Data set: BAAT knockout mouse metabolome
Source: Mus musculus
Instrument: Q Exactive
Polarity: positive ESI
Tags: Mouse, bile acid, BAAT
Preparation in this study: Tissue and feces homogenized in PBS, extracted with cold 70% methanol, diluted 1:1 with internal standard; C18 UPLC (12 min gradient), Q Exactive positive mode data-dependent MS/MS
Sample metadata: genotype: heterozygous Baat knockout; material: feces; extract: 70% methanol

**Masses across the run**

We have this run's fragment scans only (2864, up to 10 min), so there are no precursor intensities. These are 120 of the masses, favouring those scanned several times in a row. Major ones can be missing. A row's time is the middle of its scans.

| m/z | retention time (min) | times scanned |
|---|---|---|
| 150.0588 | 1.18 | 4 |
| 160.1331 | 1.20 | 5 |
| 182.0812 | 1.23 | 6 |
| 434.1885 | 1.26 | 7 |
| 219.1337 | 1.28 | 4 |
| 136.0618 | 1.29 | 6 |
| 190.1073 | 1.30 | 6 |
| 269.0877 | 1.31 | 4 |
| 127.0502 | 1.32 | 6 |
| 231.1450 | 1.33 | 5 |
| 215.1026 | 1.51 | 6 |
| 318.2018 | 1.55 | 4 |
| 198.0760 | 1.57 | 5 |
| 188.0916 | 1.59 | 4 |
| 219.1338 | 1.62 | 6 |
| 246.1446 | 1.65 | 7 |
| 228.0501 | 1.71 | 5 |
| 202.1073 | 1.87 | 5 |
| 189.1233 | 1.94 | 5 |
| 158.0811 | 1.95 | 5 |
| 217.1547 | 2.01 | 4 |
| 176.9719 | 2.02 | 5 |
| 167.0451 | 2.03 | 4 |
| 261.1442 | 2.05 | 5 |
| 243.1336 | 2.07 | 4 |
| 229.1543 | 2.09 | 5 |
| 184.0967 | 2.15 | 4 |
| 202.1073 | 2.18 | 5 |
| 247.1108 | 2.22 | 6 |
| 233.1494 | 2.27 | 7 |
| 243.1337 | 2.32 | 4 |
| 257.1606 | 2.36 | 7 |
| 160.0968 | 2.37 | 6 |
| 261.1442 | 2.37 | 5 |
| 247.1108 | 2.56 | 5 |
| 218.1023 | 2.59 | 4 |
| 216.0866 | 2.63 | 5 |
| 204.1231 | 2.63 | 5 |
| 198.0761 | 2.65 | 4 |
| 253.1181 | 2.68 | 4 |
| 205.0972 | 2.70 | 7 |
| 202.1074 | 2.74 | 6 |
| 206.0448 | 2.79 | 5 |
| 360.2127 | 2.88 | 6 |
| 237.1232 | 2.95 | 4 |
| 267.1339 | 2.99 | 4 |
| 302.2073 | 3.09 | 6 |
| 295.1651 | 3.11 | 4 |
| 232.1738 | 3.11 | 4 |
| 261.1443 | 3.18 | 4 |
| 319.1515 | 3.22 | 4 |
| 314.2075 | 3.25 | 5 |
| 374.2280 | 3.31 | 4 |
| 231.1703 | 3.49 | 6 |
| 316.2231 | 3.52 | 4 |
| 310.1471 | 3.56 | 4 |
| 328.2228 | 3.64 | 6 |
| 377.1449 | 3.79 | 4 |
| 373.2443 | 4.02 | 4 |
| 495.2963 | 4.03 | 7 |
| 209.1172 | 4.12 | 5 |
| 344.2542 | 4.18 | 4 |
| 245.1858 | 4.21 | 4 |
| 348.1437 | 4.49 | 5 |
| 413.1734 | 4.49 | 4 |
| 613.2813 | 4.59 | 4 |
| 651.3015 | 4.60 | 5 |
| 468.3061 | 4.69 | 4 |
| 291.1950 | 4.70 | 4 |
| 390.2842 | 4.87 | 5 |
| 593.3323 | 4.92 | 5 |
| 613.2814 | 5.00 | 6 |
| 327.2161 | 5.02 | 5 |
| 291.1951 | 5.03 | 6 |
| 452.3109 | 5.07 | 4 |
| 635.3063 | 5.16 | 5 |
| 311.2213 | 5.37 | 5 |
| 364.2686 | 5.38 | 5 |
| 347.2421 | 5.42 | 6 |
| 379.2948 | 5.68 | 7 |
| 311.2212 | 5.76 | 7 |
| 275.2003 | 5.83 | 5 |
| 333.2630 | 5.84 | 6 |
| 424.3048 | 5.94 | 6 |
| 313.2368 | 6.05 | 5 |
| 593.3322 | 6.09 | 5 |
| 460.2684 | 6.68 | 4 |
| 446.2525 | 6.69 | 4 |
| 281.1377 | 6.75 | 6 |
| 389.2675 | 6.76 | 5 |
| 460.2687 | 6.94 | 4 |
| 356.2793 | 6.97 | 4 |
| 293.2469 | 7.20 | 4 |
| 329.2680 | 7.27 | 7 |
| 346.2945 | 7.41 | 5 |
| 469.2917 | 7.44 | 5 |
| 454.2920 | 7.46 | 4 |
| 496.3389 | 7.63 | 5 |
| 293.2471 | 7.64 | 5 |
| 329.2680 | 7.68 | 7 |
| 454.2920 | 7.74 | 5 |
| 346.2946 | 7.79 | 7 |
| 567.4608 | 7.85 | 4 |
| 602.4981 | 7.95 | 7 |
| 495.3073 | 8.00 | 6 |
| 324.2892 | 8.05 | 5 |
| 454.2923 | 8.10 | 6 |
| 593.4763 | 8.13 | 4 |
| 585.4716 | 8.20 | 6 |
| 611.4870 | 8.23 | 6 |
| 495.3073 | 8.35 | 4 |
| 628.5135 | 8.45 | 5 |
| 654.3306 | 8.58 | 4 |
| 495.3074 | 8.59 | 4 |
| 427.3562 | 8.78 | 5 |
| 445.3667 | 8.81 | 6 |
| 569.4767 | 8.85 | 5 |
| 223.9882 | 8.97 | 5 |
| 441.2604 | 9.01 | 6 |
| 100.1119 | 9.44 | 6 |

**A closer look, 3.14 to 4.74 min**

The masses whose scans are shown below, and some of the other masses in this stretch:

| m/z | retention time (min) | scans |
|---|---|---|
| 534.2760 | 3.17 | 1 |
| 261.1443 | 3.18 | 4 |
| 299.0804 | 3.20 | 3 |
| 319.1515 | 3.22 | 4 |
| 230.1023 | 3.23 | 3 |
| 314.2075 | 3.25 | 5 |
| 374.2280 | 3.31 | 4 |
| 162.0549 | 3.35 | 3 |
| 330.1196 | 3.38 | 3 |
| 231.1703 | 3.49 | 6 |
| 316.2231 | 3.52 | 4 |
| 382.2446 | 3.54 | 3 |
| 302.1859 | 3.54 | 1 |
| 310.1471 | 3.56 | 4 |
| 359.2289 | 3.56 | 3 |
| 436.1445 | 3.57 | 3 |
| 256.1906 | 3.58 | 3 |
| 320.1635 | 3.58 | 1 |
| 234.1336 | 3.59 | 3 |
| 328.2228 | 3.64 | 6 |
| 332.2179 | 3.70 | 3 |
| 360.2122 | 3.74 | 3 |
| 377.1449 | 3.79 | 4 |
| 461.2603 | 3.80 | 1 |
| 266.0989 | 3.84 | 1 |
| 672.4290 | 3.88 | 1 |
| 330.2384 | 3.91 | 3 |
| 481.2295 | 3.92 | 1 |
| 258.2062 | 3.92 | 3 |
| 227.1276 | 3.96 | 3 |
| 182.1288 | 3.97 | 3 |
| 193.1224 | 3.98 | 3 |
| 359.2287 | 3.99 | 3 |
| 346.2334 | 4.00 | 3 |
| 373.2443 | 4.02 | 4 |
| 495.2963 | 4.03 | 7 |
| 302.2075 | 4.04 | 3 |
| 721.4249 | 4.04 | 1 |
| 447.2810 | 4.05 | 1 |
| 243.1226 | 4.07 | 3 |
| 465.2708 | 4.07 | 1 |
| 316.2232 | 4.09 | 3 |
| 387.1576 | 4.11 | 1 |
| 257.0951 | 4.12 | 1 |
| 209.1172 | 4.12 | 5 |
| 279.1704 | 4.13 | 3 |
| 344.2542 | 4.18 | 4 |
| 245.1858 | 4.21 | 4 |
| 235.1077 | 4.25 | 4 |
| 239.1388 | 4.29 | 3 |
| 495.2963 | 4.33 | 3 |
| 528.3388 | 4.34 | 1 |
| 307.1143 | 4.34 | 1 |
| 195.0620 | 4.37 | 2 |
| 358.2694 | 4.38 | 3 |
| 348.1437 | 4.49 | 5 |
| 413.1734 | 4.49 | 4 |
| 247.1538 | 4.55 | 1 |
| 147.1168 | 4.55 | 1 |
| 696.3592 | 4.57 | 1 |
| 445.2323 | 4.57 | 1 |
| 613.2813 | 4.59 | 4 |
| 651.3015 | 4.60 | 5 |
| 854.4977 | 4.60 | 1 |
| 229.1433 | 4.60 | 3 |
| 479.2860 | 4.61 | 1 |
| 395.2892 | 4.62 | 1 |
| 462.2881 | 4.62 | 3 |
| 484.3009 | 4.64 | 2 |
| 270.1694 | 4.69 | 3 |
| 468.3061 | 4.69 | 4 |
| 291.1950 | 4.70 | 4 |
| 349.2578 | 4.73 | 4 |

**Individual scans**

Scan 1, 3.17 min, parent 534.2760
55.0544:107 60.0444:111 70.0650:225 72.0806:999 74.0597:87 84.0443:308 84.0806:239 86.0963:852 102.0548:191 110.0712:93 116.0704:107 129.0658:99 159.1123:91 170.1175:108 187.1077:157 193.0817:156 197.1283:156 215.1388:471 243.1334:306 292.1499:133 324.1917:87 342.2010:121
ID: Low-mass fragments fit 170.1175 C9H16NO2+, 159.1123 C7H15N2O2+, 129.0658 C5H9N2O2+, 116.0704 C5H10NO2+, 110.0712 C5H8N3+, 102.0548 C4H8NO2+, 86.0963 C5H12N+, 84.0806 C5H10N+, 84.0443 C4H6NO+, 74.0597 C3H8NO+, 72.0806 C4H10N+, 70.0650 C4H8N+, 60.0444 C2H6NO+, 55.0544 C4H7+. Possible markers: 86.0963 (leucine or isoleucine immonium), 84.0806 (lysine or pipecolate immonium), 84.0443 (glutamate or glutamine fragment). Ranked ion formulas (unconfirmed): C22H40N5O10+, score 0.26. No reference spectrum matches.

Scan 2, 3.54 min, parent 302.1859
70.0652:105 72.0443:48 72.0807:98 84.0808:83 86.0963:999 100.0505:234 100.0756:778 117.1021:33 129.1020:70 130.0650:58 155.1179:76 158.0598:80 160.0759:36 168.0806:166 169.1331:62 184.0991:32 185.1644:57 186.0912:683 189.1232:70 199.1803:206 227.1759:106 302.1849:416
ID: Tentative composition C17H24N3O2+.
Annotated peaks: 70.0652 = C4H8N+ | 72.0443 = C3H6NO+ | 72.0807 = C4H10N+ | 84.0808 = C5H10N+ | 86.0963 = C5H12N+ | 100.0505 = C3H6N3O+ | 100.0756 = C5H10NO+ | 129.1020 = C6H13N2O+ | 130.0650 = C9H8N+ | 155.1179 = C8H15N2O+ | 158.0598 = C10H8NO+ | 168.0806 = C12H10N+ | 169.1331 = C9H17N2O+ | 186.0912 = C12H12NO+ | 302.1849 = C17H24N3O2+ precursor

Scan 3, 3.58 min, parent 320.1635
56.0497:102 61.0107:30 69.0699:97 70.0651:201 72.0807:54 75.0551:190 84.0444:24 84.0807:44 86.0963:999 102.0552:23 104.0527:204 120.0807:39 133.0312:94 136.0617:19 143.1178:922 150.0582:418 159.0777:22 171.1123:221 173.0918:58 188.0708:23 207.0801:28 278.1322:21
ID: Ion C13H26N3O4S+, likely [M+H]+ of C13H25N3O4S; structure open.
Annotated peaks: 56.0497 = C3H6N+ | 69.0699 = C5H9+ | 70.0651 = C4H8N+ | 72.0807 = C4H10N+ | 75.0551 = C2H7N2O+ | 84.0807 = C5H10N+ | 86.0963 = C5H12N+ | 104.0527 = C4H10NS+ | 133.0312 = C5H9O2S+ | 143.1178 = C7H15N2O+ | 150.0582 = C5H12NO2S+ | 171.1123 = C8H15N2O2+ | 173.0918 = C7H13N2O3+
Structure candidates for C13H25N3O4S [M+H]+, most likely first: Gly-Ile-Met, CCC(C)C(NC(=O)CN)C(=O)NC(CCSC)C(=O)O, p=18% | other, p=82%

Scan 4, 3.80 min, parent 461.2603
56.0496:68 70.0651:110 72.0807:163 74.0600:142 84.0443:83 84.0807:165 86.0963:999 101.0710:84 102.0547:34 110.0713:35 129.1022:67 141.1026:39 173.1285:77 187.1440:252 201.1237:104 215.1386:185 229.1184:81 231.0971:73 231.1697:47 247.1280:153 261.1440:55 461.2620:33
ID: Ion C20H37N4O8+, likely [M+H]+ of C20H36N4O8; structure open. Likely class: Polypeptides.
Annotated peaks: 56.0496 = C3H6N+ | 70.0651 = C4H8N+ | 72.0807 = C4H10N+ | 74.0600 = C3H8NO+ | 84.0443 = C4H6NO+ | 84.0807 = C5H10N+ | 86.0963 = C5H12N+ | 101.0710 = C4H9N2O+ | 129.1022 = C6H13N2O+ | 173.1285 = C8H17N2O2+ | 187.1440 = C9H19N2O2+ | 201.1237 = C9H17N2O3+ | 215.1386 = C10H19N2O3+ | 229.1184 = C10H17N2O4+ | 231.0971 = C9H15N2O5+ | 231.1697 = C11H23N2O3+ | 247.1280 = C10H19N2O5+ | 261.1440 = C11H21N2O5+ | 461.2620 = C20H37N4O8+ precursor

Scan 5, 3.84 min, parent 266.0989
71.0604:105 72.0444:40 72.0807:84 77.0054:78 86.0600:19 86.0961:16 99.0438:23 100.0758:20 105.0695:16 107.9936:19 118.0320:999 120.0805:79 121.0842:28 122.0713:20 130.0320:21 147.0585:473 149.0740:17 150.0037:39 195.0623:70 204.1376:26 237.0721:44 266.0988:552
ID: Ion C9H20N3O2S2+, likely [M+H]+ of C9H19N3O2S2; structure open. Likely class: Carboxylic acids and derivatives.
Annotated peaks: 71.0604 = C3H7N2+ | 72.0444 = C3H6NO+ | 72.0807 = C4H10N+ | 77.0054 = C2H5OS+ | 118.0320 = C4H8NOS+ | 120.0805 = C8H10N+ | 147.0585 = C5H11N2OS+ | 195.0623 = C6H15N2OS2+ loss of C3H5NO | 237.0721 = C8H17N2O2S2+ loss of CH3N | 266.0988 = C9H20N3O2S2+ precursor
Structure candidates for C9H19N3O2S2 [M+H]+, most likely first: CC(=O)NCCSSCCNC(=O)CCN (in silico), p=21% | other, p=79%

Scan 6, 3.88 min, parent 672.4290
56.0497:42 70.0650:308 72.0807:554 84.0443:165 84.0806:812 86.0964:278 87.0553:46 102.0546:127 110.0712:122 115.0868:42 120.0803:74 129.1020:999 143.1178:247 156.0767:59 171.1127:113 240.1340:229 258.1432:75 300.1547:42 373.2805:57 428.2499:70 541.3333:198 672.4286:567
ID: Ion C31H58N7O9+, likely [M+H]+ of C31H57N7O9; structure open.
Annotated peaks: 56.0497 = C3H6N+ | 70.0650 = C4H8N+ | 72.0807 = C4H10N+ | 84.0443 = C4H6NO+ | 84.0806 = C5H10N+ | 86.0964 = C5H12N+ | 87.0553 = C3H7N2O+ | 102.0546 = C4H8NO2+ | 110.0712 = C5H8N3+ | 115.0868 = C5H11N2O+ | 120.0803 = C8H10N+ | 129.1020 = C6H13N2O+ | 143.1178 = C7H15N2O+ | 156.0767 = C6H10N3O2+ | 171.1127 = C8H15N2O2+ | 240.1340 = C11H18N3O3+ | 300.1547 = C13H22N3O5+ | 373.2805 = C18H37N4O4+ | 428.2499 = C19H34N5O6+ | 541.3333 = C25H45N6O7+ | 672.4286 = C31H58N7O9+ precursor

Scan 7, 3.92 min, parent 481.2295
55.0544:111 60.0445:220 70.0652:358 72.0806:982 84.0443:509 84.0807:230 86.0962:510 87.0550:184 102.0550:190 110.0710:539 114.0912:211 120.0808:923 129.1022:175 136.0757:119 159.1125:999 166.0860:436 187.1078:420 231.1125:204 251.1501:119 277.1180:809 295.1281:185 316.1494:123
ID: Ion C22H33N4O8+, likely [M+H]+ of C22H32N4O8; structure open. Likely class: Polypeptides.
Annotated peaks: 55.0544 = C4H7+ | 60.0445 = C2H6NO+ | 70.0652 = C4H8N+ | 72.0806 = C4H10N+ | 84.0443 = C4H6NO+ | 84.0807 = C5H10N+ | 86.0962 = C5H12N+ | 87.0550 = C3H7N2O+ | 102.0550 = C4H8NO2+ | 110.0710 = C5H8N3+ | 114.0912 = C6H12NO+ | 120.0808 = C8H10N+ | 129.1022 = C6H13N2O+ | 136.0757 = C8H10NO+ | 159.1125 = C7H15N2O2+ | 166.0860 = C9H12NO2+ | 187.1078 = C8H15N2O3+ | 231.1125 = C13H15N2O2+ | 251.1501 = C12H19N4O2+ | 277.1180 = C14H17N2O4+ | 295.1281 = C14H19N2O5+ | 316.1494 = C13H22N3O6+
Structure candidates for C22H32N4O8 [M+H]+, most likely first: CC(C)C(NC(=O)C(N)CO)C(=O)NC(CCC(=O)O)C(=O)NC(Cc1ccccc1)C(=O)O (in silico), p=22% | other, p=78%

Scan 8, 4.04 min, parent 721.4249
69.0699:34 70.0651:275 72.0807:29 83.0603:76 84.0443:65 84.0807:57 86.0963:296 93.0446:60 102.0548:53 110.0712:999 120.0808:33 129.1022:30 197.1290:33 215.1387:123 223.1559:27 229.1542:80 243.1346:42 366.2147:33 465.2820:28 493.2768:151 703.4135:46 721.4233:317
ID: Ion C34H57N8O9+, likely [M+H]+ of C34H56N8O9; structure open. Likely class: Polypeptides.
Annotated peaks: 70.0651 = C4H8N+ | 83.0603 = C4H7N2+ | 84.0443 = C4H6NO+ | 84.0807 = C5H10N+ | 86.0963 = C5H12N+ | 93.0446 = C5H5N2+ | 102.0548 = C4H8NO2+ | 110.0712 = C5H8N3+ | 215.1387 = C10H19N2O3+ | 229.1542 = C11H21N2O3+ | 493.2768 = C23H37N6O6+ | 703.4135 = C34H55N8O8+ loss of H2O | 721.4233 = C34H57N8O9+ precursor

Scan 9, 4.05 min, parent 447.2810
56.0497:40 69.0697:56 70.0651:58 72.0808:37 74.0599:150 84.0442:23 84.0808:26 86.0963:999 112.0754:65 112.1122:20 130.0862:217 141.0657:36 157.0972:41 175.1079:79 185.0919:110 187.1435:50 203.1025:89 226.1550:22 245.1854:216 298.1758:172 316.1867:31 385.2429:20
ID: Ion C20H39N4O7+, likely [M+H]+ of C20H38N4O7; structure open.
Annotated peaks: 56.0497 = C3H6N+ | 69.0697 = C5H9+ | 70.0651 = C4H8N+ | 74.0599 = C3H8NO+ | 86.0963 = C5H12N+ | 112.0754 = C6H10NO+ | 130.0862 = C6H12NO2+ | 157.0972 = C7H13N2O2+ | 175.1079 = C7H15N2O3+ | 185.0919 = C8H13N2O3+ | 187.1435 = C9H19N2O2+ | 203.1025 = C8H15N2O4+ | 245.1854 = C12H25N2O3+ | 298.1758 = C14H24N3O4+

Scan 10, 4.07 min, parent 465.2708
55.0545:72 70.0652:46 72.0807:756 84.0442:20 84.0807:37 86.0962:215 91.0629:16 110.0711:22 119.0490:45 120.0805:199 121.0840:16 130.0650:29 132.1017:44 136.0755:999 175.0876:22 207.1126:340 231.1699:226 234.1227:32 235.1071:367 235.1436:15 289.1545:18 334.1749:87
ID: Ion C23H37N4O6+, likely [M+H]+ of C23H36N4O6; structure open.
Annotated peaks: 55.0545 = C4H7+ | 70.0652 = C4H8N+ | 72.0807 = C4H10N+ | 86.0962 = C5H12N+ | 119.0490 = C8H7O+ | 120.0805 = C8H10N+ | 132.1017 = C6H14NO2+ | 136.0755 = C8H10NO+ | 207.1126 = C11H15N2O2+ | 231.1699 = C11H23N2O3+ | 235.1071 = C12H15N2O3+ | 334.1749 = C17H24N3O4+

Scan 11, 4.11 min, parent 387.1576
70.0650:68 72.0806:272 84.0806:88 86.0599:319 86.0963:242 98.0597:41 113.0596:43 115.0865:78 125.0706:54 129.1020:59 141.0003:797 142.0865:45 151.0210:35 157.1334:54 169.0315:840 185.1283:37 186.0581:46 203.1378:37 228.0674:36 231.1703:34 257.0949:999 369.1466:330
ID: Ion C17H27N2O6S+, likely [M+H]+ of C17H26N2O6S; structure open.
Annotated peaks: 70.0650 = C4H8N+ | 72.0806 = C4H10N+ | 84.0806 = C5H10N+ | 86.0599 = C4H8NO+ | 86.0963 = C5H12N+ | 98.0597 = C5H8NO+ | 113.0596 = C6H9O2+ | 115.0865 = C5H11N2O+ | 125.0706 = C6H9N2O+ | 129.1020 = C6H13N2O+ | 141.0003 = C6H5O2S+ | 142.0865 = C7H12NO2+ | 157.1334 = C8H17N2O+ | 169.0315 = C8H9O2S+ | 186.0581 = C8H12NO2S+ | 257.0949 = C11H17N2O3S+ | 369.1466 = C17H25N2O5S+ loss of H2O

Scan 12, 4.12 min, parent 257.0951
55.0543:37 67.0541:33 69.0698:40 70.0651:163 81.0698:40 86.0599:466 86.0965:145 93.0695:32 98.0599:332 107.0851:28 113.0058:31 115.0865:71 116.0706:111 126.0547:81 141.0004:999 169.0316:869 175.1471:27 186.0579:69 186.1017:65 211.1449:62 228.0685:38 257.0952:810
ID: The ion is C11H17N2O3S+.
Annotated peaks: 70.0651 = C4H8N+ | 86.0599 = C4H8NO+ | 86.0965 = C5H12N+ | 98.0599 = C5H8NO+ | 115.0865 = C5H11N2O+ | 116.0706 = C5H10NO2+ | 126.0547 = C6H8NO2+ | 141.0004 = C6H5O2S+ | 169.0316 = C8H9O2S+ loss of C3H8N2O | 186.0579 = C8H12NO2S+ loss of C3H5NO | 257.0952 = C11H17N2O3S+ precursor

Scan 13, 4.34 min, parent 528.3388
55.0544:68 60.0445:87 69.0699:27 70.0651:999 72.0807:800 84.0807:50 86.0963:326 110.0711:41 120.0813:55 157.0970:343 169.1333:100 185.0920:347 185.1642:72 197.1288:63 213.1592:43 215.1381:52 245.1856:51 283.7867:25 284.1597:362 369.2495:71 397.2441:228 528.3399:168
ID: Ion C25H46N5O7+, likely [M+H]+ of C25H45N5O7; structure open.
Annotated peaks: 55.0544 = C4H7+ | 60.0445 = C2H6NO+ | 70.0651 = C4H8N+ | 72.0807 = C4H10N+ | 84.0807 = C5H10N+ | 86.0963 = C5H12N+ | 110.0711 = C5H8N3+ | 120.0813 = C8H10N+ | 157.0970 = C7H13N2O2+ | 169.1333 = C9H17N2O+ | 185.0920 = C8H13N2O3+ | 185.1642 = C10H21N2O+ | 197.1288 = C10H17N2O2+ | 213.1592 = C11H21N2O2+ | 215.1381 = C10H19N2O3+ | 245.1856 = C12H25N2O3+ | 284.1597 = C13H22N3O4+ | 369.2495 = C18H33N4O4+ | 397.2441 = C19H33N4O5+ | 528.3399 = C25H46N5O7+ precursor

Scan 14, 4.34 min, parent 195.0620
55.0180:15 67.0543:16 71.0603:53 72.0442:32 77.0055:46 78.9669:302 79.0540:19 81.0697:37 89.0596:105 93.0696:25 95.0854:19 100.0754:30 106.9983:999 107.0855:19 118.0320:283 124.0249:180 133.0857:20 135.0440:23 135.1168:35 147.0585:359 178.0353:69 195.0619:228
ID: Ion C6H15N2OS2+, likely [M+H]+ of C6H14N2OS2; structure open.
Annotated peaks: 71.0603 = C3H7N2+ | 77.0055 = C2H5OS+ | 78.9669 = CH3S2+ | 106.9983 = C3H7S2+ loss of C3H8N2O | 118.0320 = C4H8NOS+ loss of C2H7NS | 124.0249 = C3H10NS2+ loss of C3H5NO | 147.0585 = C5H11N2OS+ loss of CH4S | 178.0353 = C6H12NOS2+ loss of NH3 | 195.0619 = C6H15N2OS2+ precursor

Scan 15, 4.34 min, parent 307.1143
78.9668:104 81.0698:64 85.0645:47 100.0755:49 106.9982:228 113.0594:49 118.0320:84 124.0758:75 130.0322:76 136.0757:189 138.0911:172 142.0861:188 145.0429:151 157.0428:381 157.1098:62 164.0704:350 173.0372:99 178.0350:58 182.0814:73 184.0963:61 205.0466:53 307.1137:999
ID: Low-mass fragments fit 142.0861 C7H12NO2+, 113.0594 C6H9O2+, 100.0755 C5H10NO+, 85.0645 C5H9O+, 81.0698 C6H9+. Ranked ion formulas (unconfirmed): C12H23N2O3S2+, score 0.46. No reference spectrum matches.

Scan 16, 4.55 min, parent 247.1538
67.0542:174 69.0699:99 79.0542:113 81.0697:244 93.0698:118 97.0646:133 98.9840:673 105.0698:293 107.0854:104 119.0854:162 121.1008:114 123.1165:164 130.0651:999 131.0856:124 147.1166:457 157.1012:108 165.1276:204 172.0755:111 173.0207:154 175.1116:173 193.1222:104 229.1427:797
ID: Ion C12H23O5+, likely [M+H]+ of C12H22O5; structure open.
Annotated peaks: 67.0542 = C5H7+ | 69.0699 = C5H9+ | 79.0542 = C6H7+ | 81.0697 = C6H9+ | 93.0698 = C7H9+ | 97.0646 = C6H9O+ | 105.0698 = C8H9+ | 107.0854 = C8H11+ | 119.0854 = C9H11+ | 121.1008 = C9H13+ | 123.1165 = C9H15+ | 131.0856 = C10H11+ | 147.1166 = C11H15+ | 157.1012 = C12H13+ | 165.1276 = C11H17O+ | 175.1116 = C12H15O+ | 193.1222 = C12H17O2+ loss of 3 H2O | 229.1427 = C12H21O4+ loss of H2O
Structure candidates for C12H22O5 [M+H]+, most likely first: 3-hydroxydodecanedioic acid, O=C(O)CCCCCCCCC(O)CC(=O)O, p=23% | 4-hydroxydodecanedioic acid, O=C(O)CCCCCCCC(O)CCC(=O)O (in silico), p=7% | 5-hydroxydodecanedioic acid, O=C(O)CCCCCCC(O)CCCC(=O)O, p=5% | 6-hydroxydodecanedioic acid, O=C(O)CCCCCC(O)CCCCC(=O)O, p=4% | other, p=61%

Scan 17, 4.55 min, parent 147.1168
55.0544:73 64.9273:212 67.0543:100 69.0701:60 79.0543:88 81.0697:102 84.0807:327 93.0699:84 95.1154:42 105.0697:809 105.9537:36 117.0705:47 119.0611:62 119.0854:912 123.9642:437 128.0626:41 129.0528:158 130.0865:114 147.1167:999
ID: Neutral losses: C2H4 to 119.0854, C3H6 to 105.0697. Low-mass fragments fit 119.0854 C9H11+, 105.0697 C8H9+, 93.0699 C7H9+, 81.0697 C6H9+, 79.0543 C6H7+, 69.0701 C5H9+, 67.0543 C5H7+, 55.0544 C4H7+. No confident formula. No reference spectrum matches.

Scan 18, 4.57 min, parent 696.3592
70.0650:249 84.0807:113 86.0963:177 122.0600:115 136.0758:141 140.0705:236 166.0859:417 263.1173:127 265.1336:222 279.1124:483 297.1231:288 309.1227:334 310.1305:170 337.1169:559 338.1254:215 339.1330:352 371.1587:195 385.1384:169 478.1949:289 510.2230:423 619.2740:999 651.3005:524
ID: Tentative composition C34H51N5NaO9+. This ion alone may not settle the call.
Annotated peaks: 70.0650 = C4H8N+ | 84.0807 = C5H10N+ | 86.0963 = C5H12N+ | 122.0600 = C7H8NO+ | 136.0758 = C8H10NO+ | 140.0705 = C7H10NO2+ | 166.0859 = C9H12NO2+ | 263.1173 = C17H15N2O+ | 265.1336 = C17H17N2O+ | 279.1124 = C17H15N2O2+ | 297.1231 = C17H17N2O3+ | 309.1227 = C18H17N2O3+ | 337.1169 = C19H17N2O4+ | 339.1330 = C19H19N2O4+ | 385.1384 = C20H21N2O6+ | 478.1949 = C24H29N3NaO6+ | 510.2230 = C27H32N3O7+ | 651.3005 = C32H44N4NaO9+ loss of C2H7N

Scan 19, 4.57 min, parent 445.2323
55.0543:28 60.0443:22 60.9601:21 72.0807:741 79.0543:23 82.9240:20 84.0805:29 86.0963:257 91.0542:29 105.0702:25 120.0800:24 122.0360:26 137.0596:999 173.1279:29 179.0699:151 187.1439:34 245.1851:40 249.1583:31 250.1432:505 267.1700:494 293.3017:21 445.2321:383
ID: Tentatively JBIR-94, COc1cc(CCC(=O)NCCCCNC(=O)CCc2ccc(O)c(OC)c2)ccc1O (C24H32N2O6, [M+H]+). Likely class: Phenols.
Annotated peaks: 72.0807 = C4H10N+ | 86.0963 = C5H12N+ | 137.0596 = C8H9O2+ | 179.0699 = C10H11O3+ | 250.1432 = C14H20NO3+ | 267.1700 = C14H23N2O3+ | 445.2321 = C24H33N2O6+ precursor
Structure candidates for C24H32N2O6 [M+H]+, most likely first: JBIR-94, COc1cc(CCC(=O)NCCCCNC(=O)CCc2ccc(O)c(OC)c2)ccc1O, p=67% | other, p=33%

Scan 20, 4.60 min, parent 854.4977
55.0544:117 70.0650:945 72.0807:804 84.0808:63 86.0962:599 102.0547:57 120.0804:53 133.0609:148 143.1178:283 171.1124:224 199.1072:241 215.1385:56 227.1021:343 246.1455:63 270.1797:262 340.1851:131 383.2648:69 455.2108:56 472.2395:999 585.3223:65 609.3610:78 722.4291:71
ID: Ion C39H68N9O12+, likely [M+H]+ of C39H67N9O12; structure open. Likely class: Carboxylic acids and derivatives.
Annotated peaks: 55.0544 = C4H7+ | 70.0650 = C4H8N+ | 72.0807 = C4H10N+ | 84.0808 = C5H10N+ | 86.0962 = C5H12N+ | 102.0547 = C4H8NO2+ | 120.0804 = C8H10N+ | 133.0609 = C4H9N2O3+ | 143.1178 = C7H15N2O+ | 171.1124 = C8H15N2O2+ | 199.1072 = C9H15N2O3+ | 215.1385 = C10H19N2O3+ | 227.1021 = C10H15N2O4+ | 270.1797 = C11H22N6O2+• | 722.4291 = C31H60N7O12+

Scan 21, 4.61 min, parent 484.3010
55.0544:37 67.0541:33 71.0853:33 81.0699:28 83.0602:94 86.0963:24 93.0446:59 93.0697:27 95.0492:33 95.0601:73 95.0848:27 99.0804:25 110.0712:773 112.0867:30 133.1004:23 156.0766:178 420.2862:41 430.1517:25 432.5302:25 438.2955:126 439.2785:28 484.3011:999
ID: Ion C24H42N3O7+, likely [M+H]+ of C24H41N3O7; structure open. Likely class: Carboxylic acids and derivatives. This scan alone may not settle the call.
Annotated peaks: 55.0544 = C4H7+ | 67.0541 = C5H7+ | 71.0853 = C5H11+ | 83.0602 = C4H7N2+ | 93.0446 = C5H5N2+ | 95.0492 = C6H7O+ | 95.0601 = C5H7N2+ | 110.0712 = C5H8N3+ | 156.0766 = C6H10N3O2+ | 420.2862 = C23H38N3O4+ loss of CH2O2 + H2O | 438.2955 = C23H40N3O5+ loss of CH2O2 | 484.3011 = C24H42N3O7+ precursor

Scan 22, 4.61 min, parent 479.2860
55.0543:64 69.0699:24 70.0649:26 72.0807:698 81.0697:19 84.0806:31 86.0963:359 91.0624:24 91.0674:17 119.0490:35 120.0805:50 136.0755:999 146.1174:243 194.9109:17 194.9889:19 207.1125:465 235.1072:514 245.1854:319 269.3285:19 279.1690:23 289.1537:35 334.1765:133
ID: Ion C24H39N4O6+, likely [M+H]+ of C24H38N4O6; structure open. Likely class: Polypeptides.
Annotated peaks: 55.0543 = C4H7+ | 72.0807 = C4H10N+ | 86.0963 = C5H12N+ | 120.0805 = C8H10N+ | 136.0755 = C8H10NO+ | 146.1174 = C7H16NO2+ | 207.1125 = C11H15N2O2+ | 235.1072 = C12H15N2O3+ | 245.1854 = C12H25N2O3+ | 334.1765 = C17H24N3O4+

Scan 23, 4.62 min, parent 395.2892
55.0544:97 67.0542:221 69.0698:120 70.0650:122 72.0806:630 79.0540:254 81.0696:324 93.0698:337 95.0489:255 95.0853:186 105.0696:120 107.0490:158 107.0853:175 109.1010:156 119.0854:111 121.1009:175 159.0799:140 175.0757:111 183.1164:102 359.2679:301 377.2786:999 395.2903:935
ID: Ion C22H39N2O4+, likely [M+H]+ of C22H38N2O4; structure open. This scan alone may not settle the call.
Annotated peaks: 55.0544 = C4H7+ | 67.0542 = C5H7+ | 69.0698 = C5H9+ | 70.0650 = C4H8N+ | 72.0806 = C4H10N+ | 79.0540 = C6H7+ | 81.0696 = C6H9+ | 93.0698 = C7H9+ | 95.0489 = C6H7O+ | 95.0853 = C7H11+ | 105.0696 = C8H9+ | 107.0490 = C7H7O+ | 107.0853 = C8H11+ | 109.1010 = C8H13+ | 119.0854 = C9H11+ | 121.1009 = C9H13+ | 159.0799 = C11H11O+ | 175.0757 = C11H11O2+ | 183.1164 = C14H15+ | 359.2679 = C22H35N2O2+ loss of 2 H2O | 377.2786 = C22H37N2O3+ loss of H2O | 395.2903 = C22H39N2O4+ precursor

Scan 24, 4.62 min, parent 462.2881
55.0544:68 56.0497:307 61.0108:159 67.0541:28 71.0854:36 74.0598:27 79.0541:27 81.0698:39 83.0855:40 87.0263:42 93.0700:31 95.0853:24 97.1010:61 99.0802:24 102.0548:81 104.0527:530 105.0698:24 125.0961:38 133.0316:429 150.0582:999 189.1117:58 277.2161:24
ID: Tentative composition C23H44NO6S+.
Annotated peaks: 55.0544 = C4H7+ | 56.0497 = C3H6N+ | 61.0108 = C2H5S+ | 87.0263 = C4H7S+ | 97.1010 = C7H13+ | 102.0548 = C4H8NO2+ | 104.0527 = C4H10NS+ | 133.0316 = C5H9O2S+ | 150.0582 = C5H12NO2S+ | 189.1117 = C9H17O4+

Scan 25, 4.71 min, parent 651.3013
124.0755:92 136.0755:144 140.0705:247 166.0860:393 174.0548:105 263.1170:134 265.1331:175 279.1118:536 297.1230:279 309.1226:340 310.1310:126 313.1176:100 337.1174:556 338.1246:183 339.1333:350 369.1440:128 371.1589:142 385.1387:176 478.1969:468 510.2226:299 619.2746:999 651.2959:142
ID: Ion C34H43N4O9+, likely [M+H]+ of C34H42N4O9; structure open. Likely class: Tetrapyrroles and derivatives.
Annotated peaks: 124.0755 = C7H10NO+ | 136.0755 = C8H10NO+ | 140.0705 = C7H10NO2+ | 166.0860 = C9H12NO2+ | 174.0548 = C10H8NO2+ | 263.1170 = C17H15N2O+ | 265.1331 = C17H17N2O+ | 279.1118 = C17H15N2O2+ | 297.1230 = C17H17N2O3+ | 309.1226 = C18H17N2O3+ | 310.1310 = C18H18N2O3+• | 313.1176 = C17H17N2O4+ | 337.1174 = C19H17N2O4+ | 338.1246 = C19H18N2O4+• | 339.1333 = C19H19N2O4+ | 369.1440 = C20H21N2O5+ | 371.1589 = C20H23N2O5+ | 385.1387 = C20H21N2O6+ | 478.1969 = C26H28N3O6+ | 510.2226 = C27H32N3O7+ | 619.2746 = C33H39N4O8+ loss of CH4O | 651.2959 = C34H43N4O9+ precursor
Structure candidates for C34H42N4O9 [M+H]+, most likely first: COC(=O)C1C(=O)c2c([nH]c(CC3NC(=O)C(C)=C3CCO)c2C)C1c1[nH]c(CC2NC(=O)C(CCO)=C2C)c(C)c1CCC(=O)O (in silico), p=6% | COC(=O)C1C(=O)c2c([nH]c(Cc3[nH]c(C=O)c(C)c3CCO)c2C)C1c1[nH]c(CC2NC(=O)C(CO)C2C)c(C)c1CCC(=O)O (in silico), p=4% | other, p=90%

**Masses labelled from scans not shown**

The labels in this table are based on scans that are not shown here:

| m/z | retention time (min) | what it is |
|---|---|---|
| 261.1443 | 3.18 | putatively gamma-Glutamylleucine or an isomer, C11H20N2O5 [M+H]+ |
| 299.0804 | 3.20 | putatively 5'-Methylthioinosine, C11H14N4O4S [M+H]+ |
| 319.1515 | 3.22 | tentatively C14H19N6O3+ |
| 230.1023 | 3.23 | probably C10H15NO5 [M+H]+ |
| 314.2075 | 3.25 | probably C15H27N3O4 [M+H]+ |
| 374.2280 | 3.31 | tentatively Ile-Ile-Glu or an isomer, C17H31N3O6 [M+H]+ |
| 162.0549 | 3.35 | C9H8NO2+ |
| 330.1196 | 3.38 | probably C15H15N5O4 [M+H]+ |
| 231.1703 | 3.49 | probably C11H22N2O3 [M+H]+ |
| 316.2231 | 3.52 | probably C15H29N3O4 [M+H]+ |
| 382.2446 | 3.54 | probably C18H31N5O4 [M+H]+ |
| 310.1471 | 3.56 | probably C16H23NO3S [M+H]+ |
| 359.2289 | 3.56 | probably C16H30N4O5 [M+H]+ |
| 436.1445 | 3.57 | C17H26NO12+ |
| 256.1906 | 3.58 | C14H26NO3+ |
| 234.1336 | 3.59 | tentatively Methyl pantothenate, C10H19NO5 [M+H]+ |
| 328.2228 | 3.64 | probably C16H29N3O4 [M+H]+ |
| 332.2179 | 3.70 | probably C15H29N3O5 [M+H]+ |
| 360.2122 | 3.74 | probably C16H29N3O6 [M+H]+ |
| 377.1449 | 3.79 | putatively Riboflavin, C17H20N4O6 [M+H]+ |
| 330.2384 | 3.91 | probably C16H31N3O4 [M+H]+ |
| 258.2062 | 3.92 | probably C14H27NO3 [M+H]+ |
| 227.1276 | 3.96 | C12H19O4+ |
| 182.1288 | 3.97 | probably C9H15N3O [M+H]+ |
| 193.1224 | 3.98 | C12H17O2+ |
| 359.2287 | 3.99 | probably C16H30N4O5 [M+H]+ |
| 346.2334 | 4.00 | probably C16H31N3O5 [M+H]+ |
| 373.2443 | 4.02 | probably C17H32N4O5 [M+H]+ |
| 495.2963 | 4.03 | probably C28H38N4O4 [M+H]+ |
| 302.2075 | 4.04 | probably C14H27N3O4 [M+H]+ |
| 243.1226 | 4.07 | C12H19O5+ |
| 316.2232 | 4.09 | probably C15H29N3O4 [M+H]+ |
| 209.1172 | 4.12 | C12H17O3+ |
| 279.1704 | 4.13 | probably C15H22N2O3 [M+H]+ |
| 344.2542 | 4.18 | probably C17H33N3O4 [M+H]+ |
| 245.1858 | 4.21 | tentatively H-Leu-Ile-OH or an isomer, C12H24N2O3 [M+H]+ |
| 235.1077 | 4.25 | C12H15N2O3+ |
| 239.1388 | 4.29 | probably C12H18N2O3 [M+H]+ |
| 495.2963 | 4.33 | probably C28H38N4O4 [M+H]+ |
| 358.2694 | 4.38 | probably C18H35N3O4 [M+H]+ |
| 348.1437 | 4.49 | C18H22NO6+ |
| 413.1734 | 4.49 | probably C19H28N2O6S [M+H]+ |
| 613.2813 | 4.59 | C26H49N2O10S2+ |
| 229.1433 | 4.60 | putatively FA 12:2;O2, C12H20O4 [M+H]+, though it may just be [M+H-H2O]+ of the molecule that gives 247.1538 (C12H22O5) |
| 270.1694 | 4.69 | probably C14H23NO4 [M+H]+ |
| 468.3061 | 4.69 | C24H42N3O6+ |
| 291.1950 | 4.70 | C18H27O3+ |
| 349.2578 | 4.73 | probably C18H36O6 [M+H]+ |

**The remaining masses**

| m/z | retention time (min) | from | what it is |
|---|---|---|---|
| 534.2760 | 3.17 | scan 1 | unknown |
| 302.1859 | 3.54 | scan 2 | tentatively C17H24N3O2+ |
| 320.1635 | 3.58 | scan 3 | probably C13H25N3O4S [M+H]+ |
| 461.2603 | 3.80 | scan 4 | probably C20H36N4O8 [M+H]+ |
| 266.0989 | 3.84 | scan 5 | probably C9H19N3O2S2 [M+H]+ |
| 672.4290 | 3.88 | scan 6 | probably C31H57N7O9 [M+H]+ |
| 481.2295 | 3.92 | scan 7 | probably C22H32N4O8 [M+H]+ |
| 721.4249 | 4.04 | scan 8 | probably C34H56N8O9 [M+H]+ |
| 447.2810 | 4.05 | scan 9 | probably C20H38N4O7 [M+H]+ |
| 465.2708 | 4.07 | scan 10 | probably C23H36N4O6 [M+H]+ |
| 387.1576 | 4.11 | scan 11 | probably C17H26N2O6S [M+H]+ |
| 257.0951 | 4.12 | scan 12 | C11H17N2O3S+ |
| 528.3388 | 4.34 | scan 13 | probably C25H45N5O7 [M+H]+ |
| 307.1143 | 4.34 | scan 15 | unknown |
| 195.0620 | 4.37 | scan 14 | probably C6H14N2OS2 [M+H]+ |
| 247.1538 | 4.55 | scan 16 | probably C12H22O5 [M+H]+ |
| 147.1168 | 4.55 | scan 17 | unknown |
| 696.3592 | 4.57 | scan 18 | tentatively C34H51N5NaO9+ |
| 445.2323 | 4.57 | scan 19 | tentatively JBIR-94, C24H32N2O6 [M+H]+ |
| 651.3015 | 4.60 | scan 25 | probably C34H42N4O9 [M+H]+ |
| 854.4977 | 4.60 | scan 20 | probably C39H67N9O12 [M+H]+ |
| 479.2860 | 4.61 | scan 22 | probably C24H38N4O6 [M+H]+ |
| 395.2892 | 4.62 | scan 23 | probably C22H38N2O4 [M+H]+ |
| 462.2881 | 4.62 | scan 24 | tentatively C23H44NO6S+ |
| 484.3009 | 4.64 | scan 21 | probably C24H41N3O7 [M+H]+ |